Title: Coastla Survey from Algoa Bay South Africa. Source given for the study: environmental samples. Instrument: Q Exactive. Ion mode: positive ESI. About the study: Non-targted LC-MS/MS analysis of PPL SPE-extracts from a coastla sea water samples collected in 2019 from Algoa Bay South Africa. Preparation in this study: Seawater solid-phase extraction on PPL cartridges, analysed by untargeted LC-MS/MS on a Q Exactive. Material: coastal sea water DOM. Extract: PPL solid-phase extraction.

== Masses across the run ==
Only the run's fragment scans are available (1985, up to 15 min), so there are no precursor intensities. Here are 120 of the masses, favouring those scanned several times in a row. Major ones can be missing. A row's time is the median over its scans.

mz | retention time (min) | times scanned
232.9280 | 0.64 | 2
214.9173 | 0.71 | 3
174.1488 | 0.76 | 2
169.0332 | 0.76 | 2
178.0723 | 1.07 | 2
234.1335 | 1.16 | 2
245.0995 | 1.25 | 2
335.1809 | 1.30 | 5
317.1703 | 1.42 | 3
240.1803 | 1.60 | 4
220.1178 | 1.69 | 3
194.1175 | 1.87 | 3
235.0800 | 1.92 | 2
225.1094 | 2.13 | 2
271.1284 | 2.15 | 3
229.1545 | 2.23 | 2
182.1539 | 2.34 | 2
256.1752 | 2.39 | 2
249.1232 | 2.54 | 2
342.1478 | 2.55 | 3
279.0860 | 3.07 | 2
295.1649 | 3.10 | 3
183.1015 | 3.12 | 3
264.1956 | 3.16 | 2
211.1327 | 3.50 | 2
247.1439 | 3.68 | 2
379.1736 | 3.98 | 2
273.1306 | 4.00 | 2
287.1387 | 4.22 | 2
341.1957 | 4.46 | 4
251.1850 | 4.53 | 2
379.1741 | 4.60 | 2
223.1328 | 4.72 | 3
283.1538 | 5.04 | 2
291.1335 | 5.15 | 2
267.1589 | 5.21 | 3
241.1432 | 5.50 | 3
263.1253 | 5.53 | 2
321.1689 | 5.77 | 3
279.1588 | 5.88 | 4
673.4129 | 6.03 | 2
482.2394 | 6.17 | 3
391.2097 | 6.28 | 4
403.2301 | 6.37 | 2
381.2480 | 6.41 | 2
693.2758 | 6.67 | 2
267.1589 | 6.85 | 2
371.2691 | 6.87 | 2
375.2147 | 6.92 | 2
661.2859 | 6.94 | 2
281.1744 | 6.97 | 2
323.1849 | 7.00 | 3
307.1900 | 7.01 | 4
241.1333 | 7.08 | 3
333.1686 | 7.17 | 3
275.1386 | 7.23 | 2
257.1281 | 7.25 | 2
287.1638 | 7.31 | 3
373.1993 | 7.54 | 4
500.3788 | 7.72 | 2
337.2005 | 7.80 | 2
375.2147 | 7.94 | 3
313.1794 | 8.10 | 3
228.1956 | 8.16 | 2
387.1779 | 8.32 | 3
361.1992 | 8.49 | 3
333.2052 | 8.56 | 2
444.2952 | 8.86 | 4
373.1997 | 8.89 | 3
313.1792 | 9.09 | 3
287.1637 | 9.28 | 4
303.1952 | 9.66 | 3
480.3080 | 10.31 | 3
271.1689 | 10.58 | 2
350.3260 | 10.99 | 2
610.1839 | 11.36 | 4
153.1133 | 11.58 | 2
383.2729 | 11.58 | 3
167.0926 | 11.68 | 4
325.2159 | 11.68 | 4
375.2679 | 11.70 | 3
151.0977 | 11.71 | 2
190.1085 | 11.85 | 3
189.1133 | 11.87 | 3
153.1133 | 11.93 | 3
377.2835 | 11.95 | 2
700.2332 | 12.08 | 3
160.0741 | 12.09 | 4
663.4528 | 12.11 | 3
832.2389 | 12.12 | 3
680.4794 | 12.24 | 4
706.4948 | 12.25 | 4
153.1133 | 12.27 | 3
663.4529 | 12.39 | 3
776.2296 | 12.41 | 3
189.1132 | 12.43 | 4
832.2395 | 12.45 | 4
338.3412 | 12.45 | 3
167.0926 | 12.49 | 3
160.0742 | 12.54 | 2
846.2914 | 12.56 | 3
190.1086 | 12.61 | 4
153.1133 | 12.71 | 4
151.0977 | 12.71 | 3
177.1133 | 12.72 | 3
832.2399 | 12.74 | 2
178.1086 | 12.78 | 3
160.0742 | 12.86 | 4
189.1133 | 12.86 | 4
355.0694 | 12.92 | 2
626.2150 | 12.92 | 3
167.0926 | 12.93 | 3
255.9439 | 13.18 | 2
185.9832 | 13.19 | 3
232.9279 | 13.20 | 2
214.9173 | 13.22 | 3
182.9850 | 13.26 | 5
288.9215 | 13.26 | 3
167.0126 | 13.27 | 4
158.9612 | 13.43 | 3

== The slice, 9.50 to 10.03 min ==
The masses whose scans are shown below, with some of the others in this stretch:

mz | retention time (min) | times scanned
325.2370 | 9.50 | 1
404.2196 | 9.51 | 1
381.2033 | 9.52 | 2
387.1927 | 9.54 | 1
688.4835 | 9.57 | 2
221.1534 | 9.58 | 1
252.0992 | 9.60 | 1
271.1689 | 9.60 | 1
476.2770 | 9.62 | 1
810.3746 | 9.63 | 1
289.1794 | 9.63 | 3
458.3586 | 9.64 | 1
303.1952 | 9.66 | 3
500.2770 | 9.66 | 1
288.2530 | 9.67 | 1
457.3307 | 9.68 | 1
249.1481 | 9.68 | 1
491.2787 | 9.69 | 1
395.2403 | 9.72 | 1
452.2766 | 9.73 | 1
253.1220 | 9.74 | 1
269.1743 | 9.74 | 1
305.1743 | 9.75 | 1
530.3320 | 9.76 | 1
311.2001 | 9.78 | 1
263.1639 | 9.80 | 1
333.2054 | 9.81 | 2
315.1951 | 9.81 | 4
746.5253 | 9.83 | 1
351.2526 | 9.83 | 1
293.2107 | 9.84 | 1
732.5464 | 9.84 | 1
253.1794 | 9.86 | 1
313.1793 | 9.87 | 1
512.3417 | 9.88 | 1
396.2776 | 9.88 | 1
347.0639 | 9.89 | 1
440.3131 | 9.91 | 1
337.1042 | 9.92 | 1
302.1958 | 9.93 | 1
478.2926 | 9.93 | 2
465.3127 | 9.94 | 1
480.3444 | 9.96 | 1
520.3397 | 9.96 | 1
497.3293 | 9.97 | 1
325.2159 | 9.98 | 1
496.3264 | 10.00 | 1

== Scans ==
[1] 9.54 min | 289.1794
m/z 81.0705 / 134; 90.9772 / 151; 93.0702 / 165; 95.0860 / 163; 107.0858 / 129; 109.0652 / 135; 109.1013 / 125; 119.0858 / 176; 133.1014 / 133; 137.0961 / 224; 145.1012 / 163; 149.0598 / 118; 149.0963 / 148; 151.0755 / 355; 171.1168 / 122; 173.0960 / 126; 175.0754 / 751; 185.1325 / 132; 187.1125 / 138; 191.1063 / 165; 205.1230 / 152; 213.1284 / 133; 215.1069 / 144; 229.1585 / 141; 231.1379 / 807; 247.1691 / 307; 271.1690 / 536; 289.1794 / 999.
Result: Ion formula C18H25O3+; adduct and structure open. Possibly formed in the source.
Fragment ions: 81.0705 C6H9+; 93.0702 C7H9+; 95.0860 C7H11+; 107.0858 C8H11+; 109.0652 C7H9O+; 109.1013 C8H13+; 119.0858 C9H11+; 133.1014 C10H13+; 137.0961 C9H13O+; 145.1012 C11H13+; 149.0598 C9H9O2+; 149.0963 C10H13O+; 151.0755 C9H11O2+; 171.1168 C13H15+; 173.0960 C12H13O+; 175.0754 C11H11O2+; 185.1325 C14H17+; 187.1125 C13H15O+; 191.1063 C12H15O2+ (loss of C6H10O); 205.1230 C13H17O2+ (loss of C5H8O); 213.1284 C15H17O+ (loss of C3H8O2); 215.1069 C14H15O2+ (loss of C4H10O); 229.1585 C16H21O+ (loss of C2H4O2); 231.1379 C15H19O2+ (loss of C3H6O); 247.1691 C16H23O2+ (loss of C2H2O); 271.1690 C18H23O2+ (loss of H2O); 289.1794 C18H25O3+ precursor

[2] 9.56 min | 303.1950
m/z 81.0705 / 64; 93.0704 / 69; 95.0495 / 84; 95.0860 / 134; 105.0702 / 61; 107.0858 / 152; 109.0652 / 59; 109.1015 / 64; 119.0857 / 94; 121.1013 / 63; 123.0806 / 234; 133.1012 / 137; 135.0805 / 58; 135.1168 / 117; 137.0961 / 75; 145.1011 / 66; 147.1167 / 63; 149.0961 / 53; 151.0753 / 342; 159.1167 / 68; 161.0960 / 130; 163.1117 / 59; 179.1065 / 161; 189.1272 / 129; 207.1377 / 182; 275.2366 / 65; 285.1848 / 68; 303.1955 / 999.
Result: Ion formula C19H27O3+; adduct and structure open.
Fragment ions: 81.0705 C6H9+; 93.0704 C7H9+; 95.0495 C6H7O+; 95.0860 C7H11+; 105.0702 C8H9+; 107.0858 C8H11+; 109.0652 C7H9O+; 109.1015 C8H13+; 119.0857 C9H11+; 121.1013 C9H13+; 123.0806 C8H11O+; 133.1012 C10H13+; 135.0805 C9H11O+; 135.1168 C10H15+; 137.0961 C9H13O+; 145.1011 C11H13+; 147.1167 C11H15+; 149.0961 C10H13O+; 151.0753 C9H11O2+; 159.1167 C12H15+; 161.0960 C11H13O+; 163.1117 C11H15O+; 179.1065 C11H15O2+; 189.1272 C13H17O+; 207.1377 C13H19O2+ (loss of C6H8O); 285.1848 C19H25O2+ (loss of H2O); 303.1955 C19H27O3+ precursor

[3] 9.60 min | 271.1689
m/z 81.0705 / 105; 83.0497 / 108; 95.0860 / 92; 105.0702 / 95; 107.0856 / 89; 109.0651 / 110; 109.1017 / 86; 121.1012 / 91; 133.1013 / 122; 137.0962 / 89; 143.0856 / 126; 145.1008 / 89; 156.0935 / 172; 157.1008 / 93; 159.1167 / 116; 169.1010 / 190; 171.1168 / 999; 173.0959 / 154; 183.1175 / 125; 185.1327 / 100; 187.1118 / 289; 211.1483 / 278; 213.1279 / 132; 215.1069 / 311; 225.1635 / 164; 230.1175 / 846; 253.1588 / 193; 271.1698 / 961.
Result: Ion formula C18H23O2+; adduct and structure open.
Fragment ions: 81.0705 C6H9+; 83.0497 C5H7O+; 95.0860 C7H11+; 105.0702 C8H9+; 107.0856 C8H11+; 109.0651 C7H9O+; 109.1017 C8H13+; 121.1012 C9H13+; 133.1013 C10H13+; 137.0962 C9H13O+; 143.0856 C11H11+; 145.1008 C11H13+; 156.0935 C12H12+•; 157.1008 C12H13+; 159.1167 C12H15+; 169.1010 C13H13+; 171.1168 C13H15+; 173.0959 C12H13O+ (loss of C6H10O); 183.1175 C14H15+ (loss of C4H8O2); 185.1327 C14H17+ (loss of C4H6O2); 187.1118 C13H15O+ (loss of C5H8O); 211.1483 C16H19+ (loss of C2H4O2); 213.1279 C15H17O+ (loss of C3H6O); 215.1069 C14H15O2+ (loss of C4H8); 225.1635 C17H21+ (loss of CH2O2); 253.1588 C18H21O+ (loss of H2O); 271.1698 C18H23O2+ precursor

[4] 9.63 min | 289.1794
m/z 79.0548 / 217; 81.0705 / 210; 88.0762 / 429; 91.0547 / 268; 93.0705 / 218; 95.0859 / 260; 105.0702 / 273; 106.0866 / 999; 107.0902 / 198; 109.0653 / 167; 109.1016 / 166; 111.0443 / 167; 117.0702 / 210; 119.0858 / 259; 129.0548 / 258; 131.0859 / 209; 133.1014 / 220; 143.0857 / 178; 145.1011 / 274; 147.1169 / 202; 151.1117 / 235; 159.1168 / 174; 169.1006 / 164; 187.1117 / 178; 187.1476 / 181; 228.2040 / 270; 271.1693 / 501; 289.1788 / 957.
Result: Best ion formula, uncertain: C18H25O3+.
Fragment ions: 79.0548 C6H7+; 81.0705 C6H9+; 91.0547 C7H7+; 93.0705 C7H9+; 95.0859 C7H11+; 105.0702 C8H9+; 109.0653 C7H9O+; 109.1016 C8H13+; 111.0443 C6H7O2+; 117.0702 C9H9+; 119.0858 C9H11+; 129.0548 C6H9O3+; 131.0859 C10H11+; 133.1014 C10H13+; 143.0857 C11H11+; 145.1011 C11H13+; 147.1169 C11H15+; 151.1117 C10H15O+; 159.1168 C12H15+; 169.1006 C13H13+; 187.1117 C13H15O+; 187.1476 C14H19+; 271.1693 C18H23O2+ (loss of H2O); 289.1788 C18H25O3+ precursor

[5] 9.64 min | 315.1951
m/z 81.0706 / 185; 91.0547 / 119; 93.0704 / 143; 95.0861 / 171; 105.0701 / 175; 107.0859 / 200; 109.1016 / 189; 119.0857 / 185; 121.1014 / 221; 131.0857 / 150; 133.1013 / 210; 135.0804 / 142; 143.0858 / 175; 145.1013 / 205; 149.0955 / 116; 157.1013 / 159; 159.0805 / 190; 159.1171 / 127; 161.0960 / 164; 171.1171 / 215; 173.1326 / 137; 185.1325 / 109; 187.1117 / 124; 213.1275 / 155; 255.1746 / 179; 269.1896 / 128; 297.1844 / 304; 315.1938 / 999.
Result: Level 3: related to the [M+H-H2O]+ ion of 7-hydroxy-1,4a-dimethyl-9-oxo-7-propan-2-yl-2,3,4,4b,5,6,10,10a-octahydrophenanthrene-1-carboxylic acid, CC(C)C1(O)C=C2C(=O)CC3C(C)(C(=O)O)CCCC3(C)C2CC1, with -H2 (-2.0157 Da). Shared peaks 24, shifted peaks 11. Ion formula C20H27O3+. The link is tentative.
Fragment ions: 81.0706 C6H9+; 91.0547 C7H7+; 93.0704 C7H9+; 95.0861 C7H11+; 105.0701 C8H9+; 107.0859 C8H11+; 109.1016 C8H13+; 119.0857 C9H11+; 121.1014 C9H13+; 131.0857 C10H11+; 133.1013 C10H13+; 143.0858 C11H11+; 145.1013 C11H13+; 149.0955 C10H13O+; 157.1013 C12H13+; 159.0805 C11H11O+; 159.1171 C12H15+; 161.0960 C11H13O+; 171.1171 C13H15+; 173.1326 C13H17+; 185.1325 C14H17+; 187.1117 C13H15O+; 213.1275 C15H17O+; 269.1896 C19H25O+ (loss of CH2O2); 297.1844 C20H25O2+ (loss of H2O); 315.1938 C20H27O3+ precursor

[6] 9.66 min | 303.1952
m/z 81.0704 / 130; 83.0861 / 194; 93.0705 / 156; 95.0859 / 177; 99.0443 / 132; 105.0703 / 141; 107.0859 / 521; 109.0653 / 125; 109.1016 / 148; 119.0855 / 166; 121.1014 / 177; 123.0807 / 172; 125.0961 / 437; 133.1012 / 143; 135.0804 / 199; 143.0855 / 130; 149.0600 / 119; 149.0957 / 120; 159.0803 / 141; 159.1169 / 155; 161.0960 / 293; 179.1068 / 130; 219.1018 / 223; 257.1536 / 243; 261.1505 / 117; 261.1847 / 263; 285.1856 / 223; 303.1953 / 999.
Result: Ion formula C19H27O3+; adduct and structure open.
Fragment ions: 81.0704 C6H9+; 83.0861 C6H11+; 93.0705 C7H9+; 95.0859 C7H11+; 99.0443 C5H7O2+; 105.0703 C8H9+; 107.0859 C8H11+; 109.0653 C7H9O+; 109.1016 C8H13+; 119.0855 C9H11+; 121.1014 C9H13+; 123.0807 C8H11O+; 125.0961 C8H13O+; 133.1012 C10H13+; 135.0804 C9H11O+; 143.0855 C11H11+; 149.0600 C9H9O2+; 149.0957 C10H13O+; 159.0803 C11H11O+; 159.1169 C12H15+; 161.0960 C11H13O+; 179.1068 C11H15O2+; 219.1018 C13H15O3+ (loss of C6H12); 257.1536 C17H21O2+ (loss of C2H6O); 261.1847 C17H25O2+ (loss of C2H2O); 285.1856 C19H25O2+ (loss of H2O); 303.1953 C19H27O3+ precursor

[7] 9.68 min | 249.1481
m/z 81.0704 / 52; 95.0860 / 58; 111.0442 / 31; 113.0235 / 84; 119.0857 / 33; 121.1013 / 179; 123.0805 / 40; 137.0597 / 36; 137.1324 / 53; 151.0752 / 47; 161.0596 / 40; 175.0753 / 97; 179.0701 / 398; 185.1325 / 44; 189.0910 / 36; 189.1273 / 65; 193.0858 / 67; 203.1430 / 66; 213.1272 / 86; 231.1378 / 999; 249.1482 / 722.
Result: Ion C15H21O3+, likely [M+H]+ of C15H20O3; structure open.
Fragment ions: 81.0704 C6H9+; 95.0860 C7H11+; 113.0235 C5H5O3+; 121.1013 C9H13+; 123.0805 C8H11O+; 137.1324 C10H17+; 151.0752 C9H11O2+ (loss of C6H10O); 161.0596 C10H9O2+ (loss of C5H12O); 175.0753 C11H11O2+ (loss of C4H10O); 179.0701 C10H11O3+ (loss of C5H10); 185.1325 C14H17+ (loss of CH2O2 + H2O); 189.1273 C13H17O+ (loss of C2H4O2); 193.0858 C11H13O3+ (loss of C4H8); 203.1430 C14H19O+ (loss of CH2O2); 213.1272 C15H17O+ (loss of 2 H2O); 231.1378 C15H19O2+ (loss of H2O); 249.1482 C15H21O3+ precursor

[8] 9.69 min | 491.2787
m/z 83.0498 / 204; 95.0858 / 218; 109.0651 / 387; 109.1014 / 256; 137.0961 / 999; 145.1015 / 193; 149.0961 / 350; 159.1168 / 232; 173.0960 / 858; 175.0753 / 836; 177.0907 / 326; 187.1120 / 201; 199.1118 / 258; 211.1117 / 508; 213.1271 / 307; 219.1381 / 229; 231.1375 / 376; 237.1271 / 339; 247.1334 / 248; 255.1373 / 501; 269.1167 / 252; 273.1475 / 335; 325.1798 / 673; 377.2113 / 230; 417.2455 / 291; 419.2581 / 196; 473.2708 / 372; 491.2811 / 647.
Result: Best ion formula, uncertain: C31H39O5+.
Fragment ions: 83.0498 C5H7O+; 95.0858 C7H11+; 109.0651 C7H9O+; 109.1014 C8H13+; 137.0961 C9H13O+; 145.1015 C11H13+; 149.0961 C10H13O+; 159.1168 C12H15+; 173.0960 C12H13O+; 175.0753 C11H11O2+; 177.0907 C11H13O2+; 187.1120 C13H15O+; 199.1118 C14H15O+; 211.1117 C15H15O+; 213.1271 C15H17O+; 219.1381 C14H19O2+; 231.1375 C15H19O2+; 237.1271 C17H17O+; 247.1334 C15H19O3+; 269.1167 C17H17O3+; 325.1798 C21H25O3+; 377.2113 C25H29O3+; 419.2581 C28H35O3+ (loss of C3H4O2); 473.2708 C31H37O4+ (loss of H2O); 491.2811 C31H39O5+ precursor

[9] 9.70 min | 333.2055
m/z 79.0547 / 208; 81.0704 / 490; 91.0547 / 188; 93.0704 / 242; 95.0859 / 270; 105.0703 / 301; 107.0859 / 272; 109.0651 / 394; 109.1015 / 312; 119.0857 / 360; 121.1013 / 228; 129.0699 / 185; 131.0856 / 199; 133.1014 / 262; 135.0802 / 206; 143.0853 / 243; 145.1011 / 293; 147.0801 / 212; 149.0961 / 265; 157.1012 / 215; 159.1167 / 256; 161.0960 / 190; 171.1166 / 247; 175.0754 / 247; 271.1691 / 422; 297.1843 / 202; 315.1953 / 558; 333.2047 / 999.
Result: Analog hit: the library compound | CC1CCC2(CO)C(C(=O)O)=CCCC2C1(C)CCC(CO)CCO | [M+H-2H2O]+ | delta +13.9793 | +O -H2. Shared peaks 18, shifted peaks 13. That gives C20H29O4+. The link is tentative.
Fragment ions: 79.0547 C6H7+; 81.0704 C6H9+; 91.0547 C7H7+; 93.0704 C7H9+; 95.0859 C7H11+; 105.0703 C8H9+; 107.0859 C8H11+; 109.0651 C7H9O+; 109.1015 C8H13+; 119.0857 C9H11+; 121.1013 C9H13+; 129.0699 C10H9+; 131.0856 C10H11+; 133.1014 C10H13+; 135.0802 C9H11O+; 143.0853 C11H11+; 145.1011 C11H13+; 147.0801 C10H11O+; 149.0961 C10H13O+; 157.1012 C12H13+; 159.1167 C12H15+; 161.0960 C11H13O+; 171.1166 C13H15+; 175.0754 C11H11O2+; 297.1843 C20H25O2+ (loss of 2 H2O); 315.1953 C20H27O3+ (loss of H2O); 333.2047 C20H29O4+ precursor

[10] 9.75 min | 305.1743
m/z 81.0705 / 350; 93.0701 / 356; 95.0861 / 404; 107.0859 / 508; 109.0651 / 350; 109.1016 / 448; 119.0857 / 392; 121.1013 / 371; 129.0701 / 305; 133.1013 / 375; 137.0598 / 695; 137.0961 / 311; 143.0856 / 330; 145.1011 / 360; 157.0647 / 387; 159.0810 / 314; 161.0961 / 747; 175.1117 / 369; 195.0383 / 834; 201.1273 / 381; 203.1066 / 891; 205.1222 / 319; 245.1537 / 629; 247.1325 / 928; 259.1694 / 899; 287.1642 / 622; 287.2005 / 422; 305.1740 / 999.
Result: Ion formula C18H25O4+; adduct and structure open.
Fragment ions: 81.0705 C6H9+; 93.0701 C7H9+; 95.0861 C7H11+; 107.0859 C8H11+; 109.0651 C7H9O+; 109.1016 C8H13+; 119.0857 C9H11+; 121.1013 C9H13+; 129.0701 C10H9+; 133.1013 C10H13+; 137.0598 C8H9O2+; 137.0961 C9H13O+; 143.0856 C11H11+; 145.1011 C11H13+; 157.0647 C11H9O+; 159.0810 C11H11O+; 161.0961 C11H13O+; 175.1117 C12H15O+; 201.1273 C14H17O+; 203.1066 C13H15O2+; 205.1222 C13H17O2+; 245.1537 C16H21O2+ (loss of C2H4O2); 247.1325 C15H19O3+ (loss of C3H6O); 259.1694 C17H23O2+ (loss of CH2O2); 287.1642 C18H23O3+ (loss of H2O); 305.1740 C18H25O4+ precursor

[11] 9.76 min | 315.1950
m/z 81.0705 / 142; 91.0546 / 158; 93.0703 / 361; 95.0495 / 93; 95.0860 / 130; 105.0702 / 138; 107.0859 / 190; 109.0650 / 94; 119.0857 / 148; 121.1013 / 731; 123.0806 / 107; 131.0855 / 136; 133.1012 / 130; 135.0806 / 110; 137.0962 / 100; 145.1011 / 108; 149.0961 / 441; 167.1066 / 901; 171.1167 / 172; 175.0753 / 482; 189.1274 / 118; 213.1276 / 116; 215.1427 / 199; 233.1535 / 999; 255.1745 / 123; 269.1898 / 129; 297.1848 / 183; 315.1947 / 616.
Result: Ion formula C20H27O3+; adduct and structure open.
Fragment ions: 81.0705 C6H9+; 91.0546 C7H7+; 93.0703 C7H9+; 95.0495 C6H7O+; 95.0860 C7H11+; 105.0702 C8H9+; 107.0859 C8H11+; 109.0650 C7H9O+; 119.0857 C9H11+; 121.1013 C9H13+; 123.0806 C8H11O+; 131.0855 C10H11+; 133.1012 C10H13+; 135.0806 C9H11O+; 137.0962 C9H13O+; 145.1011 C11H13+; 149.0961 C10H13O+; 167.1066 C10H15O2+; 171.1167 C13H15+; 175.0753 C11H11O2+; 189.1274 C13H17O+; 213.1276 C15H17O+; 215.1427 C15H19O+; 233.1535 C15H21O2+ (loss of C5H6O); 255.1745 C18H23O+ (loss of C2H4O2); 269.1898 C19H25O+ (loss of CH2O2); 297.1848 C20H25O2+ (loss of H2O); 315.1947 C20H27O3+ precursor

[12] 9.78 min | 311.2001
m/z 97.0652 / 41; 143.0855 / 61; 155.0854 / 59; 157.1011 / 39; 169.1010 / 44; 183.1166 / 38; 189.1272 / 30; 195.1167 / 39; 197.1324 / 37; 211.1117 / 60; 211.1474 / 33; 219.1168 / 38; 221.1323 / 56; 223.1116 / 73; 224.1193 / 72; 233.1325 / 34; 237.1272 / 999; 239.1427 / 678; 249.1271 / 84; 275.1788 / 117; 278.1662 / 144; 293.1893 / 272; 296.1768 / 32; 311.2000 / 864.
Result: Ion formula C21H27O2+; adduct and structure open.
Fragment ions: 97.0652 C6H9O+; 143.0855 C11H11+; 155.0854 C12H11+; 169.1010 C13H13+; 211.1117 C15H15O+; 221.1323 C17H17+ (loss of C4H10O2); 223.1116 C16H15O+ (loss of C5H12O); 237.1272 C17H17O+ (loss of C4H10O); 239.1427 C17H19O+ (loss of C4H8O); 249.1271 C18H17O+; 278.1662 C20H22O+•; 311.2000 C21H27O2+ precursor

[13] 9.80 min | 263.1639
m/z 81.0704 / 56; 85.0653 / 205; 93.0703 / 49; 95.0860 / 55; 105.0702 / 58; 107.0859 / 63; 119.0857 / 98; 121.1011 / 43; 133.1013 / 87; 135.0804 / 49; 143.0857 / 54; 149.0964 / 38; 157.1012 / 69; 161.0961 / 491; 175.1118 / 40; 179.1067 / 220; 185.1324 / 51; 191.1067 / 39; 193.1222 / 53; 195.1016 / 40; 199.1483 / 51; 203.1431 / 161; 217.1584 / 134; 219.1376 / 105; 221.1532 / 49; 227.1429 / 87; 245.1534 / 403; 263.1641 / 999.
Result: Ion formula C16H23O3+; adduct and structure open.
Fragment ions: 81.0704 C6H9+; 85.0653 C5H9O+; 93.0703 C7H9+; 95.0860 C7H11+; 105.0702 C8H9+; 107.0859 C8H11+; 119.0857 C9H11+; 121.1011 C9H13+; 133.1013 C10H13+; 135.0804 C9H11O+; 143.0857 C11H11+; 149.0964 C10H13O+; 157.1012 C12H13+; 161.0961 C11H13O+; 175.1118 C12H15O+ (loss of C4H8O2); 179.1067 C11H15O2+ (loss of C5H8O); 185.1324 C14H17+ (loss of C2H6O3); 191.1067 C12H15O2+ (loss of C4H8O); 193.1222 C12H17O2+ (loss of C4H6O); 195.1016 C11H15O3+ (loss of C5H8); 199.1483 C15H19+ (loss of CH2O2 + H2O); 203.1431 C14H19O+ (loss of C2H4O2); 217.1584 C15H21O+ (loss of CH2O2); 219.1376 C14H19O2+ (loss of C2H4O); 221.1532 C14H21O2+ (loss of C2H2O); 227.1429 C16H19O+ (loss of 2 H2O); 245.1534 C16H21O2+ (loss of H2O); 263.1641 C16H23O3+ precursor

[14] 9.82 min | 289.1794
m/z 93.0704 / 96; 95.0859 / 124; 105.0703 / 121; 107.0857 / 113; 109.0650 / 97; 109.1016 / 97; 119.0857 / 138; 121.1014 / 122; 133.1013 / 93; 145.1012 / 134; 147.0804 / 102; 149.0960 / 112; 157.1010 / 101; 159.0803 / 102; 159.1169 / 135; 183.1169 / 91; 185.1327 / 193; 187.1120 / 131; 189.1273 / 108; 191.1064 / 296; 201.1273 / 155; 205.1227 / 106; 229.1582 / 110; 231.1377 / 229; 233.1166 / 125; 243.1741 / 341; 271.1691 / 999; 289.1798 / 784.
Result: Ion formula C18H25O3+; adduct and structure open.
Fragment ions: 93.0704 C7H9+; 95.0859 C7H11+; 105.0703 C8H9+; 107.0857 C8H11+; 109.0650 C7H9O+; 109.1016 C8H13+; 119.0857 C9H11+; 121.1014 C9H13+; 133.1013 C10H13+; 145.1012 C11H13+; 147.0804 C10H11O+; 149.0960 C10H13O+; 157.1010 C12H13+; 159.0803 C11H11O+; 159.1169 C12H15+; 183.1169 C14H15+; 185.1327 C14H17+; 187.1120 C13H15O+; 189.1273 C13H17O+; 191.1064 C12H15O2+ (loss of C6H10O); 201.1273 C14H17O+ (loss of C4H8O2); 205.1227 C13H17O2+ (loss of C5H8O); 229.1582 C16H21O+ (loss of C2H4O2); 231.1377 C15H19O2+ (loss of C3H6O); 243.1741 C17H23O+ (loss of CH2O2); 271.1691 C18H23O2+ (loss of H2O); 289.1798 C18H25O3+ precursor
Candidates for C18H24O3 [M+H]+, with the chance of each: CC(=O)C=CC=C(C)C=CC1=C(C)C(=O)C(O)CC1(C)C, p=0.07; CC(=O)CCC1(C)C(=O)CCC2(C)c3cocc3CCC12, p=0.03; other, p=0.90

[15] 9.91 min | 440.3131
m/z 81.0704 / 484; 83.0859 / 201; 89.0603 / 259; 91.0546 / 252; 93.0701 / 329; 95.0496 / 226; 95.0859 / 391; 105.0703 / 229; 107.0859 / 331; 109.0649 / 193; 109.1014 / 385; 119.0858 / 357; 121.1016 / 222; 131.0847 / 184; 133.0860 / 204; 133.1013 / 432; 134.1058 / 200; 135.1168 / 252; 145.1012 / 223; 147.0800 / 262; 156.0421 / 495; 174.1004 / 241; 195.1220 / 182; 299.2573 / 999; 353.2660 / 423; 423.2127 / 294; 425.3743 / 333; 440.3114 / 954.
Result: Fragments with one fitting formula: 145.1012 C11H13+, 135.1168 C10H15+, 133.1013 C10H13+, 133.0860 C6H13O3+, 121.1016 C9H13+, 119.0858 C9H11+, 109.1014 C8H13+, 109.0649 C7H9O+, 107.0859 C8H11+, 105.0703 C8H9+, 95.0859 C7H11+, 95.0496 C6H7O+, 93.0701 C7H9+, 91.0546 C7H7+, 89.0603 C4H9O2+, 83.0859 C6H11+, 81.0704 C6H9+. Commonly read as 133.0860 (polyethylene glycol unit), 91.0546 (benzyl or tropylium), 89.0603 (polyethylene glycol unit), though other structures fit.

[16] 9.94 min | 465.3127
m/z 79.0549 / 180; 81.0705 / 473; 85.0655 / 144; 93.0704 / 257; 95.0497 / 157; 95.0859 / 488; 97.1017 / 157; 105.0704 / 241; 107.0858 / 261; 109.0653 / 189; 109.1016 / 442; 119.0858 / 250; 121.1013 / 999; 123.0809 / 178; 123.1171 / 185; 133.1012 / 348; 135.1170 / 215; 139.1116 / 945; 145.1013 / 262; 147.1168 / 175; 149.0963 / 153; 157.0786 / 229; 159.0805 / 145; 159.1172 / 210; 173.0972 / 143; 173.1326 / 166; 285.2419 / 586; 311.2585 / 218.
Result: Formula candidates: C27H46O4P+, score 0.83. The first would be C27H45O4P as [M+H]+. If C27H46O4P+: fragments: 173.1326 C13H17+, 173.0972 C12H13O+, 159.1172 C12H15+, 159.0805 C11H11O+, 149.0963 C10H13O+, 147.1168 C11H15+, 145.1013 C11H13+, 139.1116 C9H15O+, 135.1170 C10H15+, 133.1012 C10H13+, 123.1171 C9H15+, 123.0809 C8H11O+, 121.1013 C9H13+, 119.0858 C9H11+, 109.1016 C8H13+, 109.0653 C7H9O+, 107.0858 C8H11+, 105.0704 C8H9+, 97.1017 C7H13+, 95.0859 C7H11+, 95.0497 C6H7O+, 93.0704 C7H9+, 85.0655 C5H9O+, 81.0705 C6H9+, 79.0549 C6H7+.

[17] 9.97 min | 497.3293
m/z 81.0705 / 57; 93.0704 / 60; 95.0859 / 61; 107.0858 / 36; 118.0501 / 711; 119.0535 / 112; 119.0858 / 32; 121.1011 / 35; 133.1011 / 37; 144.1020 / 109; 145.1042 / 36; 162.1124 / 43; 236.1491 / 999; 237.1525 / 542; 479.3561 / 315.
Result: Best ion formula, uncertain: C27H46NO7+. What was isolated is the M+1 isotope of that ion.

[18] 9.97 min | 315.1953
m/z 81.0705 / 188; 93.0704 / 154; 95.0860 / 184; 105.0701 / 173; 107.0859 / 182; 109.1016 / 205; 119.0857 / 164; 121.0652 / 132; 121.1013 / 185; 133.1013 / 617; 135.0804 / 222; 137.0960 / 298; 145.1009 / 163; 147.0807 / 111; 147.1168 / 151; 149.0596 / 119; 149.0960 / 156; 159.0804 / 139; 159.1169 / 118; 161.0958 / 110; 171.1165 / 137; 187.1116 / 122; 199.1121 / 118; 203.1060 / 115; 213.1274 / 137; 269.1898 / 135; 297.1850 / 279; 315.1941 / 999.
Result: Level 3: related to the [M+H-H2O]+ ion of 7-hydroxy-10-(hydroxymethyl)-4,8,11,15-tetramethylbicyclo[11.2.0]pentadeca-4,8,14-trien-6-one, CC1=CC(=O)C(O)C(C)=CC(CO)C(C)CC2C=C(C)C2CC1, with +O -H2 (+13.9793 Da). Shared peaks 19, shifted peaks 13. Ion formula C20H27O3+. The scaffold is a hypothesis.
Fragment ions: 81.0705 C6H9+; 93.0704 C7H9+; 95.0860 C7H11+; 105.0701 C8H9+; 107.0859 C8H11+; 109.1016 C8H13+; 119.0857 C9H11+; 121.0652 C8H9O+; 121.1013 C9H13+; 133.1013 C10H13+; 135.0804 C9H11O+; 137.0960 C9H13O+; 145.1009 C11H13+; 147.0807 C10H11O+; 147.1168 C11H15+; 149.0596 C9H9O2+; 149.0960 C10H13O+; 159.0804 C11H11O+; 159.1169 C12H15+; 161.0958 C11H13O+; 171.1165 C13H15+; 187.1116 C13H15O+; 199.1121 C14H15O+; 213.1274 C15H17O+; 269.1898 C19H25O+ (loss of CH2O2); 297.1850 C20H25O2+ (loss of H2O); 315.1941 C20H27O3+ precursor

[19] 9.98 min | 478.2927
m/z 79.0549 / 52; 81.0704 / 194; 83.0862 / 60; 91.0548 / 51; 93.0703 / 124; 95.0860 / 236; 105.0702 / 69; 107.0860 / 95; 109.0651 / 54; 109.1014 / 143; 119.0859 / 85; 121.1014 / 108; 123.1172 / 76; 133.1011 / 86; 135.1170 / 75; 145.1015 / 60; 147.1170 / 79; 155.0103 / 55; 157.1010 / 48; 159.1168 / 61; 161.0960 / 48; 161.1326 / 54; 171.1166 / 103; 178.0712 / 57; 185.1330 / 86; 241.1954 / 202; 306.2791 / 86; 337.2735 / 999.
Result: LPE 18:2, C23H44NO7P, [M+H]+; lysophosphatidylethanolamine by its class-specific fragments. The chain is known only by its carbons and double bonds.
Fragment ions: 79.0549 C6H7+; 81.0704 C6H9+; 83.0862 C6H11+; 91.0548 C7H7+; 93.0703 C7H9+; 95.0860 C7H11+; 105.0702 C8H9+; 107.0860 C8H11+; 109.0651 C7H9O+; 109.1014 C8H13+; 119.0859 C9H11+; 121.1014 C9H13+; 123.1172 C9H15+; 133.1011 C10H13+; 135.1170 C10H15+; 145.1015 C11H13+; 147.1170 C11H15+; 155.0103 C3H8O5P+; 157.1010 C12H13+; 159.1168 C12H15+; 161.0960 C11H13O+; 161.1326 C12H17+; 171.1166 C13H15+; 185.1330 C14H17+; 241.1954 C18H25+; 306.2791 C20H36NO+; 337.2735 C21H37O3+

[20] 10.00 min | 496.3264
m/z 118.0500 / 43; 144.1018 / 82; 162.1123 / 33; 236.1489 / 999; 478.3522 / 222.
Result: Best ion formula, uncertain: C27H46NO7+.
Fragment ions: 118.0500 C4H8NO3+; 144.1018 C7H14NO2+; 236.1489 C10H22NO5+

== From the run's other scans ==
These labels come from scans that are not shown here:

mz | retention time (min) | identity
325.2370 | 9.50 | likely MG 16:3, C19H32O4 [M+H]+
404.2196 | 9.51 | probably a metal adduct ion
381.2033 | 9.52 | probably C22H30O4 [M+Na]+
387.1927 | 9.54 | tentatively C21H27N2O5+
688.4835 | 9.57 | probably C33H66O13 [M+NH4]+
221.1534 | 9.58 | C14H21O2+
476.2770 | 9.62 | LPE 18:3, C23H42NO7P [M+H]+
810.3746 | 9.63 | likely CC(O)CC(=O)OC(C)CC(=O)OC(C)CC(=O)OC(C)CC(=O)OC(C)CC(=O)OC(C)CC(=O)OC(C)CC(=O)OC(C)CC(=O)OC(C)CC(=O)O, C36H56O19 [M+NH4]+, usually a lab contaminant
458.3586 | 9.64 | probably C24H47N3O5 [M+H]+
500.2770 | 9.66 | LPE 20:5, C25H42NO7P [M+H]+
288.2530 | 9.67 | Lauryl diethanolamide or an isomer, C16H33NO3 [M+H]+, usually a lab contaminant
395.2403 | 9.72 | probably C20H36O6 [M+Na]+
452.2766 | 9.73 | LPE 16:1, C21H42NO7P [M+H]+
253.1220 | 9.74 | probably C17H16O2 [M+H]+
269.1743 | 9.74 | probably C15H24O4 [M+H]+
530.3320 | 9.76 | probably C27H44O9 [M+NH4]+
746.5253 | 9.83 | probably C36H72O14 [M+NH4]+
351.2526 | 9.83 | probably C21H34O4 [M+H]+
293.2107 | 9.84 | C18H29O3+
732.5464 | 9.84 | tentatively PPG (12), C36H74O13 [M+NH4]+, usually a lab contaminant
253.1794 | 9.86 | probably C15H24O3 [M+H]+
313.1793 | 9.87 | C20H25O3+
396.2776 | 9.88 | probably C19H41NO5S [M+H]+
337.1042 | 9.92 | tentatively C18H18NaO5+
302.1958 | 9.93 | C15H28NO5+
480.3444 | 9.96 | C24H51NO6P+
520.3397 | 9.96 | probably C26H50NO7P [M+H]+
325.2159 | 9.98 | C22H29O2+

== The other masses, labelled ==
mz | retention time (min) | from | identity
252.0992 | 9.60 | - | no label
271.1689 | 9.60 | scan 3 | C18H23O2+
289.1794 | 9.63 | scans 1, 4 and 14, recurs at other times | C18H25O3+ (perhaps background, or a peak's tail)
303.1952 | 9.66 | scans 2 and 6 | C19H27O3+
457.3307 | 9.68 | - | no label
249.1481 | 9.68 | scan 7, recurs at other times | probably C15H20O3 [M+H]+ (perhaps background, or a peak's tail)
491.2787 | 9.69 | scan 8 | tentatively C31H39O5+
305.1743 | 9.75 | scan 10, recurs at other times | C18H25O4+ (perhaps background, or a peak's tail)
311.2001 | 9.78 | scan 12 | C21H27O2+
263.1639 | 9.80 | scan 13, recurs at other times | C16H23O3+ (perhaps background, or a peak's tail)
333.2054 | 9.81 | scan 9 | C20H29O4+
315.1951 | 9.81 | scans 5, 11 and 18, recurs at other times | C20H27O3+ (perhaps background, or a peak's tail)
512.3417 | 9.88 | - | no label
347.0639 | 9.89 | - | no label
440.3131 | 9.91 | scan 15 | no label
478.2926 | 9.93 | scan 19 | LPE 18:2, C23H44NO7P [M+H]+
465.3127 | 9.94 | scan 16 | no label
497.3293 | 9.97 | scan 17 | perhaps an isotope peak of C27H46NO7+
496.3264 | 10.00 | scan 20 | tentatively C27H46NO7+